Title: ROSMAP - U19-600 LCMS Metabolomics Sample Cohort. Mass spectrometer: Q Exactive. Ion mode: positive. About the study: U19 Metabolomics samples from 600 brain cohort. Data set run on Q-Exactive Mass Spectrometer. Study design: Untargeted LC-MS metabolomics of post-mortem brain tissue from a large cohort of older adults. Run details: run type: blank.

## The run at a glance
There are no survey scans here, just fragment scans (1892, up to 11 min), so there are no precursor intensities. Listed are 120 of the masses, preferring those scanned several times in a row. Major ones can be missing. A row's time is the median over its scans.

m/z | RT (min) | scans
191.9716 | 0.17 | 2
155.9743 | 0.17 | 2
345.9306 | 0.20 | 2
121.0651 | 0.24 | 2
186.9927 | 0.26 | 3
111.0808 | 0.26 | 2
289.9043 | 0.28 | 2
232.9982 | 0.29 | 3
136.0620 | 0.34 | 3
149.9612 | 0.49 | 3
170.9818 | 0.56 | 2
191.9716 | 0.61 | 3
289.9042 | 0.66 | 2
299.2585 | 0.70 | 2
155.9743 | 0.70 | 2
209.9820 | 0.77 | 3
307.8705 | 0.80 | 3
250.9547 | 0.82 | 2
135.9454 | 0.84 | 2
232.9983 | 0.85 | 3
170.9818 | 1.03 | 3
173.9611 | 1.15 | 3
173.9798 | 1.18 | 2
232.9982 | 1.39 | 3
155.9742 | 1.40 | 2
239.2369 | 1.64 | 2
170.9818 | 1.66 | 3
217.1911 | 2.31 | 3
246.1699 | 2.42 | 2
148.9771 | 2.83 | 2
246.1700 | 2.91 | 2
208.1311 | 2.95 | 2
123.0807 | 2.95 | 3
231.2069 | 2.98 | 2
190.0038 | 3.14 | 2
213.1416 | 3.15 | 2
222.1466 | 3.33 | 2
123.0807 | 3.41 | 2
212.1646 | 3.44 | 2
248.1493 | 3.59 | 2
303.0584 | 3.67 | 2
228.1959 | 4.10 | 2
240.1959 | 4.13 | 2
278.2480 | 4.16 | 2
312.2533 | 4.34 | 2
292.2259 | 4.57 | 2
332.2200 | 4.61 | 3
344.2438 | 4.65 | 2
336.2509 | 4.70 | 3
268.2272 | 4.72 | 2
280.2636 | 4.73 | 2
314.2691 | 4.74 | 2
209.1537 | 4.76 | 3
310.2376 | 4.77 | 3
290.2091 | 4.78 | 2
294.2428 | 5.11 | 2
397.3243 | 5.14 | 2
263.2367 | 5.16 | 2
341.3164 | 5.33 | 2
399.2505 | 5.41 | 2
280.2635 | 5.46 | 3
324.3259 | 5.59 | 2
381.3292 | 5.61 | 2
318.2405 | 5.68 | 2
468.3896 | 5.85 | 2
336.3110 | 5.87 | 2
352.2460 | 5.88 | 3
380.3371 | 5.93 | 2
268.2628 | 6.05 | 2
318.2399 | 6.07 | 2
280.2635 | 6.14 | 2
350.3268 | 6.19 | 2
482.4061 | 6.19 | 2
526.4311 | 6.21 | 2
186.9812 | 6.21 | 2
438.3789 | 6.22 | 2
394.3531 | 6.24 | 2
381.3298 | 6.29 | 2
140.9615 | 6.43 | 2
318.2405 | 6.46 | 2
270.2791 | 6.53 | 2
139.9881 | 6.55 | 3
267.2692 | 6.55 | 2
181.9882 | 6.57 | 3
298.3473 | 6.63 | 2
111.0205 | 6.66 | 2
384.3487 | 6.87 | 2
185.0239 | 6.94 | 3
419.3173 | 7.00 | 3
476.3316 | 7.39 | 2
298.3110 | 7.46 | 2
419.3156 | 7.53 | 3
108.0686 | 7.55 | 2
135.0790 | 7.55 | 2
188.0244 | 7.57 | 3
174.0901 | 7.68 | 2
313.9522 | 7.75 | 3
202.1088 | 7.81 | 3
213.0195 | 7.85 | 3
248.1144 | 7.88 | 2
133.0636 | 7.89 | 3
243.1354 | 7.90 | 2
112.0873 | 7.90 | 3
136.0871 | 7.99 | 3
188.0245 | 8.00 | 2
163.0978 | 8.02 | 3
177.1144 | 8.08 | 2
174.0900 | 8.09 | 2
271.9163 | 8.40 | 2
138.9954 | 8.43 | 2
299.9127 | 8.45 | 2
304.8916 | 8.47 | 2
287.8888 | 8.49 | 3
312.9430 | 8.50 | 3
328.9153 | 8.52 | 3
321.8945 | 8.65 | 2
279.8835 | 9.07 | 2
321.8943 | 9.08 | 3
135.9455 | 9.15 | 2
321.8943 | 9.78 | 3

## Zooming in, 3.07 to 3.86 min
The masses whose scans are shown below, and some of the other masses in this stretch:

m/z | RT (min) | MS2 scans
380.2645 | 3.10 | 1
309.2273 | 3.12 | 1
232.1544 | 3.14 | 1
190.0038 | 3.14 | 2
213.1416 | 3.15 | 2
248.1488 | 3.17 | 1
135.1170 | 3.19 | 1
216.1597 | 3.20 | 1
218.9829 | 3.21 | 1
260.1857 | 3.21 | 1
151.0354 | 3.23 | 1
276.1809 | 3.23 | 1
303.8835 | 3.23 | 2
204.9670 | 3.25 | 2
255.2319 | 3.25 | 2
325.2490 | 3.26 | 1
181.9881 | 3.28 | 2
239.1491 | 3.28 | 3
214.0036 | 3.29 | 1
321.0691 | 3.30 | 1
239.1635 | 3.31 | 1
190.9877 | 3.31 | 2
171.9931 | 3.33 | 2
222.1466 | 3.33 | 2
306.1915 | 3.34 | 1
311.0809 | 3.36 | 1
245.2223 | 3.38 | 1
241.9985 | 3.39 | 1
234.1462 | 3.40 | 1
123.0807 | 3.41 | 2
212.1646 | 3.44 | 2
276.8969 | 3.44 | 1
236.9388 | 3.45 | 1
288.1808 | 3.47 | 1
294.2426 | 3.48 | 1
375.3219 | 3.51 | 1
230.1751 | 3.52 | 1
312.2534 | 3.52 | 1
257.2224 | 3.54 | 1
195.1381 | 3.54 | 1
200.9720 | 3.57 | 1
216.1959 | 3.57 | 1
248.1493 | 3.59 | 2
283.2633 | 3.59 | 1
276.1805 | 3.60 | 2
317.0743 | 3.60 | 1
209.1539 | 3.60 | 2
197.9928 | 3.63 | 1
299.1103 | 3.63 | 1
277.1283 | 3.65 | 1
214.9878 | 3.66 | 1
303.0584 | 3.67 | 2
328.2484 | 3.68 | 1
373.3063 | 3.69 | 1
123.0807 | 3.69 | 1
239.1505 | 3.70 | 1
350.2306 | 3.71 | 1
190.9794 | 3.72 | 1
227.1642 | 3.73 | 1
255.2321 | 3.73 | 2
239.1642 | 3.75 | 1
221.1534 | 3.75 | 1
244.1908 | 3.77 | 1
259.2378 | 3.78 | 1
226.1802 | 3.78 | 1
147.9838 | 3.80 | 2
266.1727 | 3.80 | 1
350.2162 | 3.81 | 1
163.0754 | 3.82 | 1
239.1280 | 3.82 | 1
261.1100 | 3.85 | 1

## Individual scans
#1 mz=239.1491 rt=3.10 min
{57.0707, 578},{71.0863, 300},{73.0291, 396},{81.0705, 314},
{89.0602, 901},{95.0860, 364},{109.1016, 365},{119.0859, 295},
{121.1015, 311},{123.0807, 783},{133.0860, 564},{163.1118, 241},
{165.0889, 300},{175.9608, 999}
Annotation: Best ion formula, uncertain: C10H23O6+. This spectrum alone may not be enough to confirm it.
Possible structures for C10H22O6 [M+H]+ (probability): pentaethylene glycol, OCCOCCOCCOCCOCCO, p=25%; not listed, p=75%
Assigned peaks: m/z 133.0860 C6H13O3+; m/z 123.0807 C8H11O+; m/z 121.1015 C9H13+; m/z 119.0859 C9H11+; m/z 109.1016 C8H13+; m/z 95.0860 C7H11+; m/z 89.0602 C4H9O2+; m/z 81.0705 C6H9+; m/z 73.0291 C3H5O2+; m/z 71.0863 C5H11+; m/z 57.0707 C4H9+

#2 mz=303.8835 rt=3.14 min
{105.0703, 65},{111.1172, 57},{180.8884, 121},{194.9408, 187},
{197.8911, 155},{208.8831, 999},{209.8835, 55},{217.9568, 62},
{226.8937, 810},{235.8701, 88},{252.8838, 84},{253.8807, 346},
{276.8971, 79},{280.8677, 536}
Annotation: Likely inorganic or metal-containing ion.

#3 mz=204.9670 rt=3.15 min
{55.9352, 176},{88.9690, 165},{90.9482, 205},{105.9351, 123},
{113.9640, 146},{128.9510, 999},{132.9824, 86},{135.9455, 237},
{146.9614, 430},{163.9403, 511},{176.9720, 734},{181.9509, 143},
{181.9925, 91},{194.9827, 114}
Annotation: Likely inorganic or metal-containing ion.

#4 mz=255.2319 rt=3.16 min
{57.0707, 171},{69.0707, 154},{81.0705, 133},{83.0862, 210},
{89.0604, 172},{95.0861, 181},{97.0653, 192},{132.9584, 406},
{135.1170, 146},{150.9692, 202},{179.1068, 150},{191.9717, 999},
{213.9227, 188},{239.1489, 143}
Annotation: Composition C16H31O2+; not identified further. Much of the strong signal is not assigned to this ion.

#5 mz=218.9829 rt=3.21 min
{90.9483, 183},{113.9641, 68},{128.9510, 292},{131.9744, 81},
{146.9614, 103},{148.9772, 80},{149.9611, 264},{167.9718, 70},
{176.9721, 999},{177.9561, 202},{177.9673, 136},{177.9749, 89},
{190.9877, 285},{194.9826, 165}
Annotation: Likely inorganic or metal-containing ion.

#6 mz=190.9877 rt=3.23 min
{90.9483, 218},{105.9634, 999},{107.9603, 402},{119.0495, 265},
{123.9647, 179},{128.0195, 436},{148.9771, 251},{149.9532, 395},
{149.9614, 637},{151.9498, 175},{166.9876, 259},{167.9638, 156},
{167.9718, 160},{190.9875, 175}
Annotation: Likely inorganic or metal-containing ion.

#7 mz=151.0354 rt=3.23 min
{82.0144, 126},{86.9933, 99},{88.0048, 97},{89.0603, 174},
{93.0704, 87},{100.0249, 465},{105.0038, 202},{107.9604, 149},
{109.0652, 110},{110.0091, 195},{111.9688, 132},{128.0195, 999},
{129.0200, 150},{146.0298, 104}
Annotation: Reads as magnesium adduct ion (MgC5H7N2O2+).

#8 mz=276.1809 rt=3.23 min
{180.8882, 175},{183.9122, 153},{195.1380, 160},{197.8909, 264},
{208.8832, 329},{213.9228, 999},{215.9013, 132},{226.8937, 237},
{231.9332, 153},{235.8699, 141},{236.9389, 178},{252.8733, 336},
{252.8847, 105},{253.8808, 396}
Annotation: Composition C13H26NO5+; not identified further. This scan alone may not settle the call. Much of the strong signal is not assigned to this ion.

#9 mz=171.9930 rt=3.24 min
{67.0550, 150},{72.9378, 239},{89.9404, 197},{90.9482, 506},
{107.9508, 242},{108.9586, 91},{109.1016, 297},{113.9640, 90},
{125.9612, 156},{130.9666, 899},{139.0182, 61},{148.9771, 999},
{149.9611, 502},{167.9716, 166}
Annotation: Likely inorganic or metal-containing ion.

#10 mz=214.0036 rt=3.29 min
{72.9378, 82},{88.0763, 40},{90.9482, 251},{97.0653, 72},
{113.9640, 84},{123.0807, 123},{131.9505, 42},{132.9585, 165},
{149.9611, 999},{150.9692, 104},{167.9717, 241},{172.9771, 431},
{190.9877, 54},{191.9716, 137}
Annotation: Likely inorganic or metal-containing ion.

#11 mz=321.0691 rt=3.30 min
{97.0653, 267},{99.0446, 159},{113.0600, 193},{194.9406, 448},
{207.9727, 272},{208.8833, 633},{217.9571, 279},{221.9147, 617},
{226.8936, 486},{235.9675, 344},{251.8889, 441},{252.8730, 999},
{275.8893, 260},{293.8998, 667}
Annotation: Likely inorganic or metal-containing ion.

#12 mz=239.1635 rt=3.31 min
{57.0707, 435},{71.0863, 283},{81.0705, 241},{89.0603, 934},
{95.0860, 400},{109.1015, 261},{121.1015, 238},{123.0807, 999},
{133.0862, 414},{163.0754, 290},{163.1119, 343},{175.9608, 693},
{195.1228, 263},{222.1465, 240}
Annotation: Best ion formula, uncertain: C14H23O3+.
Assigned peaks: m/z 163.1119 C11H15O+ (loss of C3H8O2); m/z 123.0807 C8H11O+; m/z 121.1015 C9H13+; m/z 109.1015 C8H13+; m/z 95.0860 C7H11+; m/z 81.0705 C6H9+; m/z 71.0863 C5H11+; m/z 57.0707 C4H9+

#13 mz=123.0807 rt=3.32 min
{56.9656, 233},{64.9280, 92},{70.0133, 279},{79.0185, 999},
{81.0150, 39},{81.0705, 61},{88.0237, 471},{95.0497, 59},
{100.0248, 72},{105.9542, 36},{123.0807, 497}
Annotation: C8H11O+; most likely C8H10O as [M+H]+. No structure assigned.
Assigned peaks: m/z 123.0807 C8H11O+ precursor; m/z 95.0497 C6H7O+ (loss of C2H4); m/z 81.0705 C6H9+ (loss of C2H2O); m/z 79.0185 C5H3O+ (loss of C3H8)

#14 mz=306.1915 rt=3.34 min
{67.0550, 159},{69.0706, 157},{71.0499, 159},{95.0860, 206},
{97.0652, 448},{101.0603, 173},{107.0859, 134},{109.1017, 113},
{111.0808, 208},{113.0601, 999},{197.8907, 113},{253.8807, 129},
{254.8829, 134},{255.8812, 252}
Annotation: Best ion formula, uncertain: C14H28NO6+. This scan alone may not settle the call.
Assigned peaks: m/z 113.0601 C6H9O2+; m/z 111.0808 C7H11O+; m/z 109.1017 C8H13+; m/z 107.0859 C8H11+; m/z 101.0603 C5H9O2+; m/z 97.0652 C6H9O+; m/z 95.0860 C7H11+; m/z 71.0499 C4H7O+; m/z 69.0706 C5H9+; m/z 67.0550 C5H7+

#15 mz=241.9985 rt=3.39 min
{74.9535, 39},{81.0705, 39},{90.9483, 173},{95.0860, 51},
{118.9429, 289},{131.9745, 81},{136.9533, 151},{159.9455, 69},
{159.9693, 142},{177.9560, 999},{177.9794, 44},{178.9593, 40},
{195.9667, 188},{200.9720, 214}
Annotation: Likely inorganic or metal-containing ion.

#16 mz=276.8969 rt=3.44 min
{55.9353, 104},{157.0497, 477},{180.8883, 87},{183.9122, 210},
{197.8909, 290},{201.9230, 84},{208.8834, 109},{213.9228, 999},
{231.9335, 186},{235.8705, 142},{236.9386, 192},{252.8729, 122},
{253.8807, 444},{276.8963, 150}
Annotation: Likely inorganic or metal-containing ion.

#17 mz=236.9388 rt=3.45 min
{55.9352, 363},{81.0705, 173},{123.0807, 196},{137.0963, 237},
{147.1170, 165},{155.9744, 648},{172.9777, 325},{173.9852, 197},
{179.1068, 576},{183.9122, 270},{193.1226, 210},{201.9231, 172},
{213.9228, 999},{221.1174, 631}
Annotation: Not annotated.

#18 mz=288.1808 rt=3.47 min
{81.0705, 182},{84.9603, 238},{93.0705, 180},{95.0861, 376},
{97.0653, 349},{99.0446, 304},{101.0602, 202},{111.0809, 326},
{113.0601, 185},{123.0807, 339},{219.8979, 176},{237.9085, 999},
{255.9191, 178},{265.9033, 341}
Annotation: Best ion formula, uncertain: C14H26NO5+.
Assigned peaks: m/z 123.0807 C8H11O+; m/z 113.0601 C6H9O2+; m/z 111.0809 C7H11O+; m/z 101.0602 C5H9O2+; m/z 99.0446 C5H7O2+; m/z 97.0653 C6H9O+; m/z 95.0861 C7H11+; m/z 93.0705 C7H9+; m/z 81.0705 C6H9+

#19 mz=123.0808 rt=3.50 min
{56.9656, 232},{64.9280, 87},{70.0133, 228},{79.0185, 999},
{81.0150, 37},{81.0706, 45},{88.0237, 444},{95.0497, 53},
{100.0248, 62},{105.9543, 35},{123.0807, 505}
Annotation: C8H11O+; most likely C8H10O as [M+H]+. No structure assigned.
Assigned peaks: m/z 123.0807 C8H11O+ precursor; m/z 95.0497 C6H7O+ (loss of C2H4); m/z 81.0706 C6H9+ (loss of C2H2O); m/z 79.0185 C5H3O+ (loss of C3H8)

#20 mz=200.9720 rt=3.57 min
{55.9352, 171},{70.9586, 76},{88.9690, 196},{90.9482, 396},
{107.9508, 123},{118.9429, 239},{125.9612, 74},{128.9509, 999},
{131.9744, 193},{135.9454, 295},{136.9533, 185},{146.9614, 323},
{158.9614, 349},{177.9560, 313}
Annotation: Likely inorganic or metal-containing ion.

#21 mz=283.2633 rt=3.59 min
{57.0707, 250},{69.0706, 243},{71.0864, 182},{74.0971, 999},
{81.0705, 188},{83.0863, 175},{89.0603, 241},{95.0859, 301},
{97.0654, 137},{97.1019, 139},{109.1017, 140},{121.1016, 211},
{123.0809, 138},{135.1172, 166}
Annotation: C18H35O2+; most likely C18H34O2 as [M+H]+. No structure assigned.
Assigned peaks: m/z 135.1172 C10H15+; m/z 123.0809 C8H11O+; m/z 121.1016 C9H13+; m/z 109.1017 C8H13+; m/z 97.1019 C7H13+; m/z 97.0654 C6H9O+; m/z 95.0859 C7H11+; m/z 83.0863 C6H11+; m/z 81.0705 C6H9+; m/z 71.0864 C5H11+; m/z 69.0706 C5H9+; m/z 57.0707 C4H9+

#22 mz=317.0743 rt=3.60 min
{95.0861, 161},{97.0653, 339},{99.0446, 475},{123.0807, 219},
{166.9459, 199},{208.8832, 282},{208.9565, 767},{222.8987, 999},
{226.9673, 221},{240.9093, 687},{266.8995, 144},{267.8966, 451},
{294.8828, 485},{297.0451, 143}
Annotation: By mass alone: 123.0807 C8H11O+, 99.0446 C5H7O2+, 97.0653 C6H9O+, 95.0861 C7H11+.

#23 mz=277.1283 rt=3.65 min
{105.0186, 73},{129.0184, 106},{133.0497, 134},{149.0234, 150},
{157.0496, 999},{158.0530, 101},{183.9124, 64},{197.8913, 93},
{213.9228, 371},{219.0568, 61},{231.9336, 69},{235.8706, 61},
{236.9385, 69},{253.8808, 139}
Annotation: Likely Triethyl citrate, CCOC(=O)CC(O)(CC(=O)OCC)C(=O)OCC (C12H20O7, [M+H]+). Likely class: Carboxylic acids and derivatives.
Possible structures for C12H20O7 [M+H]+ (probability): Triethyl citrate, CCOC(=O)CC(O)(CC(=O)OCC)C(=O)OCC, p=72%; CCOC(=O)C1OC(C)(OCC)OC1C(=O)OCC, p=4%; not listed, p=24%
Assigned peaks: m/z 157.0496 C7H9O4+; m/z 149.0234 C8H5O3+; m/z 133.0497 C5H9O4+; m/z 129.0184 C5H5O4+; m/z 105.0186 C3H5O4+

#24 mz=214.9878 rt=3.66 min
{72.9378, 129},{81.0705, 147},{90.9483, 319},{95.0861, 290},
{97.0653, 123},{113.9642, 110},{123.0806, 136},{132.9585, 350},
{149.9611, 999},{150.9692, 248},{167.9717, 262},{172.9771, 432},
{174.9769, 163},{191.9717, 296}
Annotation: Mass differences fit C2H2O to 172.9771.

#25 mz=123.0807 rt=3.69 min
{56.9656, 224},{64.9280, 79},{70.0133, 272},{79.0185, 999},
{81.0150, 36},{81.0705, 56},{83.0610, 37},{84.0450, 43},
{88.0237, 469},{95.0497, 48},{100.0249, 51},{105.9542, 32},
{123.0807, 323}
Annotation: C8H11O+; most likely C8H10O as [M+H]+. No structure assigned.
Assigned peaks: m/z 123.0807 C8H11O+ precursor; m/z 95.0497 C6H7O+ (loss of C2H4); m/z 81.0705 C6H9+ (loss of C2H2O); m/z 79.0185 C5H3O+ (loss of C3H8)

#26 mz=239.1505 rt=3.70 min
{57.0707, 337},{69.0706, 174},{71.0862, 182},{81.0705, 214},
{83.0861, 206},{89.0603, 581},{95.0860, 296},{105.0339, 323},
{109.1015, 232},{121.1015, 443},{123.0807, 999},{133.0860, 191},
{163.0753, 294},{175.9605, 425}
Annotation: By mass alone: 133.0860 C6H13O3+, 121.1015 C9H13+, 109.1015 C8H13+, 95.0860 C7H11+, 89.0603 C4H9O2+, 83.0861 C6H11+, 81.0705 C6H9+, 71.0862 C5H11+. Commonly read as 133.0860 (polyethylene glycol unit), 89.0603 (polyethylene glycol unit), though other structures fit.

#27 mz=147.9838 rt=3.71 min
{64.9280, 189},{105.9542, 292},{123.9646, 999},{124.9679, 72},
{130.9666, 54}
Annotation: Likely inorganic or metal-containing ion.

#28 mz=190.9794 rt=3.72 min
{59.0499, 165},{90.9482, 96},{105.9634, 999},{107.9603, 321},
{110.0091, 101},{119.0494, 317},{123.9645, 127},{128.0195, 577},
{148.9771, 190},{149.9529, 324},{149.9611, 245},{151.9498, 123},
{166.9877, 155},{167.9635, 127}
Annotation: Likely inorganic or metal-containing ion.

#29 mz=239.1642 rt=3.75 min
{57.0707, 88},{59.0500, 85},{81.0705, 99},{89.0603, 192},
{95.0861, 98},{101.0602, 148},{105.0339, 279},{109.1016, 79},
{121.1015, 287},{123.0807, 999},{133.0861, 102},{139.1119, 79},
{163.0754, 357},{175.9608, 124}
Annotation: Best ion formula, uncertain: C14H23O3+.
Possible structures for C14H22O3 [M+H]+ (probability): 2-[(3S,4R)-4-methyl-2-oxo-3-(3-oxobutyl)cyclohexyl]propanal, CC(=O)CCC1C(=O)C(C(C)C=O)CCC1C, p=10%; 2,6-dimethyl-2,6-bis(2-oxopropyl)cyclohexan-1-one, CC(=O)CC1(C)CCCC(C)(CC(C)=O)C1=O, p=6%; not listed, p=84%
Assigned peaks: m/z 139.1119 C9H15O+; m/z 123.0807 C8H11O+; m/z 121.1015 C9H13+; m/z 109.1016 C8H13+; m/z 105.0339 C7H5O+; m/z 101.0602 C5H9O2+; m/z 95.0861 C7H11+; m/z 81.0705 C6H9+; m/z 59.0500 C3H7O+; m/z 57.0707 C4H9+

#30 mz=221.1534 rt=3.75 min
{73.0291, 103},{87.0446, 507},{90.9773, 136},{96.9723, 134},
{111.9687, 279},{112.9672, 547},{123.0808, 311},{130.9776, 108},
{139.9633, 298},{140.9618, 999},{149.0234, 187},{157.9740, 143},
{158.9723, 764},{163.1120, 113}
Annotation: Best ion formula, uncertain: C14H21O2+. Much of the strong signal is not assigned to this ion.

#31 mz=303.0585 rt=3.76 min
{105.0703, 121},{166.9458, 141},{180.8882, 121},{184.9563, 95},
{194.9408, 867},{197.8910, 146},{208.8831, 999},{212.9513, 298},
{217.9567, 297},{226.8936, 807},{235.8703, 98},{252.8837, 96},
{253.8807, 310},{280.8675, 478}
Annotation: Likely inorganic or metal-containing ion.

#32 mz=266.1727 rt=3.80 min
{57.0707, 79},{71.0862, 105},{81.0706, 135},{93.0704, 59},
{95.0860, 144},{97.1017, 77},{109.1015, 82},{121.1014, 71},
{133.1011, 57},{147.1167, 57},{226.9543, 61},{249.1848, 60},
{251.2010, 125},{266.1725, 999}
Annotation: Composition C13H25NNaO3+; not identified further. This ion alone may not settle the call.
Assigned peaks: m/z 266.1725 C13H25NNaO3+ precursor; m/z 147.1167 C11H15+; m/z 133.1011 C10H13+; m/z 121.1014 C9H13+; m/z 109.1015 C8H13+; m/z 97.1017 C7H13+; m/z 95.0860 C7H11+; m/z 93.0704 C7H9+; m/z 81.0706 C6H9+; m/z 71.0862 C5H11+; m/z 57.0707 C4H9+

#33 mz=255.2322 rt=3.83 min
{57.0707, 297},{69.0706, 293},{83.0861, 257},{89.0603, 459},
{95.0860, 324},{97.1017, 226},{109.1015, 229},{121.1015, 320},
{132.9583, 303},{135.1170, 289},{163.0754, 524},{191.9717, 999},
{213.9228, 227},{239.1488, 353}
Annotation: Composition C16H31O2+; not identified further.
Assigned peaks: m/z 135.1170 C10H15+; m/z 121.1015 C9H13+; m/z 109.1015 C8H13+; m/z 97.1017 C7H13+; m/z 95.0860 C7H11+; m/z 83.0861 C6H11+; m/z 69.0706 C5H9+; m/z 57.0707 C4H9+

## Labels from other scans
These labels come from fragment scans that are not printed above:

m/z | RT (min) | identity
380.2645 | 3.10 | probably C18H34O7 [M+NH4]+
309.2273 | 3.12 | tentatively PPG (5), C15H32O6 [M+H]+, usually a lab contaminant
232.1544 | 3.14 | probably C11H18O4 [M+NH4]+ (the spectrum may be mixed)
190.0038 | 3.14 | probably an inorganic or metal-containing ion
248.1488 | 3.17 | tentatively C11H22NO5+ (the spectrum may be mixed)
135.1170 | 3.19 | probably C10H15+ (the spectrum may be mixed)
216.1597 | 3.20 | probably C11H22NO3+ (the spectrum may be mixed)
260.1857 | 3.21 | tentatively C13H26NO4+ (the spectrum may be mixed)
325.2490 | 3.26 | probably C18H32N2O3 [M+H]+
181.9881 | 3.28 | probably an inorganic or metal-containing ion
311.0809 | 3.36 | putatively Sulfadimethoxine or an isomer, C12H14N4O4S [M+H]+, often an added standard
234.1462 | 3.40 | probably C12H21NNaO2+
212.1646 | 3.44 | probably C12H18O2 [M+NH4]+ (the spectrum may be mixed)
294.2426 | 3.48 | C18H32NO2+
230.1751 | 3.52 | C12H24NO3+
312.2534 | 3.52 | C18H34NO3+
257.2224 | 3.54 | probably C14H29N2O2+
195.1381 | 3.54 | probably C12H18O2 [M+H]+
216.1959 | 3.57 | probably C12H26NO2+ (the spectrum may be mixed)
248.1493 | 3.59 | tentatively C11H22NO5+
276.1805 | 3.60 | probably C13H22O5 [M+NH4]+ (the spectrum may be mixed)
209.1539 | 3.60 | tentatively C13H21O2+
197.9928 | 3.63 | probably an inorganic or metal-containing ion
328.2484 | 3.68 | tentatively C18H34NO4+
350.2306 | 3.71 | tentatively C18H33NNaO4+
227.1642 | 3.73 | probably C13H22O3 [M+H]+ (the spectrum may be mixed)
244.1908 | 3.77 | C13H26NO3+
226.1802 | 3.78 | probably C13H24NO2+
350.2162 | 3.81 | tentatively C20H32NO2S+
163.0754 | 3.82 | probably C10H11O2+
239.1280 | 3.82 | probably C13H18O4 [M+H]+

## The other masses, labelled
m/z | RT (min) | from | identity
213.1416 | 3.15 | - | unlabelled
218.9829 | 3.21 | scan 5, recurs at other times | probably an inorganic or metal-containing ion (perhaps background, or a peak's tail)
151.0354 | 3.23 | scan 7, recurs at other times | probably a magnesium adduct ion (perhaps background, or a peak's tail)
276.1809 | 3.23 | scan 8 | probably C13H26NO5+ (the spectrum may be mixed)
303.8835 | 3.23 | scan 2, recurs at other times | probably an inorganic or metal-containing ion (perhaps background, or a peak's tail)
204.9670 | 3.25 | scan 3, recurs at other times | probably an inorganic or metal-containing ion (perhaps background, or a peak's tail)
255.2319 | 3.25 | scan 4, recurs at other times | probably C16H31O2+ (the spectrum may be mixed) (perhaps background, or a peak's tail)
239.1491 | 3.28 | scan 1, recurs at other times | tentatively C10H23O6+ (perhaps background, or a peak's tail)
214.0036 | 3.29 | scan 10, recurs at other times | probably an inorganic or metal-containing ion (perhaps background, or a peak's tail)
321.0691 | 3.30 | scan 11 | probably an inorganic or metal-containing ion
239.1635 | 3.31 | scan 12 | tentatively C14H23O3+
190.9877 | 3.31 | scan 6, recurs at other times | probably an inorganic or metal-containing ion (perhaps background, or a peak's tail)
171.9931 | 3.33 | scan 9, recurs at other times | probably an inorganic or metal-containing ion (perhaps background, or a peak's tail)
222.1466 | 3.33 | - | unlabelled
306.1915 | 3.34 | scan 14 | tentatively C14H28NO6+
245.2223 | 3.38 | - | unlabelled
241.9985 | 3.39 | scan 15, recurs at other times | probably an inorganic or metal-containing ion (perhaps background, or a peak's tail)
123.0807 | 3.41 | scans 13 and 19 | probably C8H10O [M+H]+
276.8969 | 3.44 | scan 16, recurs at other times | probably an inorganic or metal-containing ion (perhaps background, or a peak's tail)
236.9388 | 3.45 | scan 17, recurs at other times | unlabelled (perhaps background, or a peak's tail)
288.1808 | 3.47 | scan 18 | tentatively C14H26NO5+
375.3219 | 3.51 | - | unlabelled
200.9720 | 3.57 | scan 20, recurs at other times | probably an inorganic or metal-containing ion (perhaps background, or a peak's tail)
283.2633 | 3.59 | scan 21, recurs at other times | probably C18H34O2 [M+H]+ (perhaps background, or a peak's tail)
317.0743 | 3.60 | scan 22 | unlabelled
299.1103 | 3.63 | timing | probably [M+Na]+ of the molecule that gives 277.1283 (likely Triethyl citrate), usually a lab contaminant
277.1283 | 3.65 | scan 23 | likely Triethyl citrate, C12H20O7 [M+H]+, usually a lab contaminant
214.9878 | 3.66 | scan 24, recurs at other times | unlabelled (perhaps background, or a peak's tail)
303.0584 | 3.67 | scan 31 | probably an inorganic or metal-containing ion
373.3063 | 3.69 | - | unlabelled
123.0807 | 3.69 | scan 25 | probably C8H10O [M+H]+
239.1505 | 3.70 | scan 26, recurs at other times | unlabelled (perhaps background, or a peak's tail)
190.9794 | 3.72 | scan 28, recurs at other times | probably an inorganic or metal-containing ion (perhaps background, or a peak's tail)
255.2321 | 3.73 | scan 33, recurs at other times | C16H31O2+ (perhaps background, or a peak's tail)
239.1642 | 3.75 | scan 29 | tentatively C14H23O3+
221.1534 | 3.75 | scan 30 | tentatively C14H21O2+ (the spectrum may be mixed)
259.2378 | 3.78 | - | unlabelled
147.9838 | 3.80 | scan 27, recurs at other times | probably an inorganic or metal-containing ion (perhaps background, or a peak's tail)
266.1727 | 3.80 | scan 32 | probably C13H25NNaO3+
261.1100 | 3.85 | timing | probably [M+Na]+ of the molecule that gives 239.1280 (C13H18O4)

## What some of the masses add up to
- At 3.65 min, 2 masses probably come from one molecule, likely Triethyl citrate (C12H20O7), usually a lab contaminant: 277.1283 [M+H]+ and 299.1103 [M+Na]+.
- At 3.82 min, 2 masses probably come from one molecule, C13H18O4: 239.1280 [M+H]+ and 261.1100 [M+Na]+.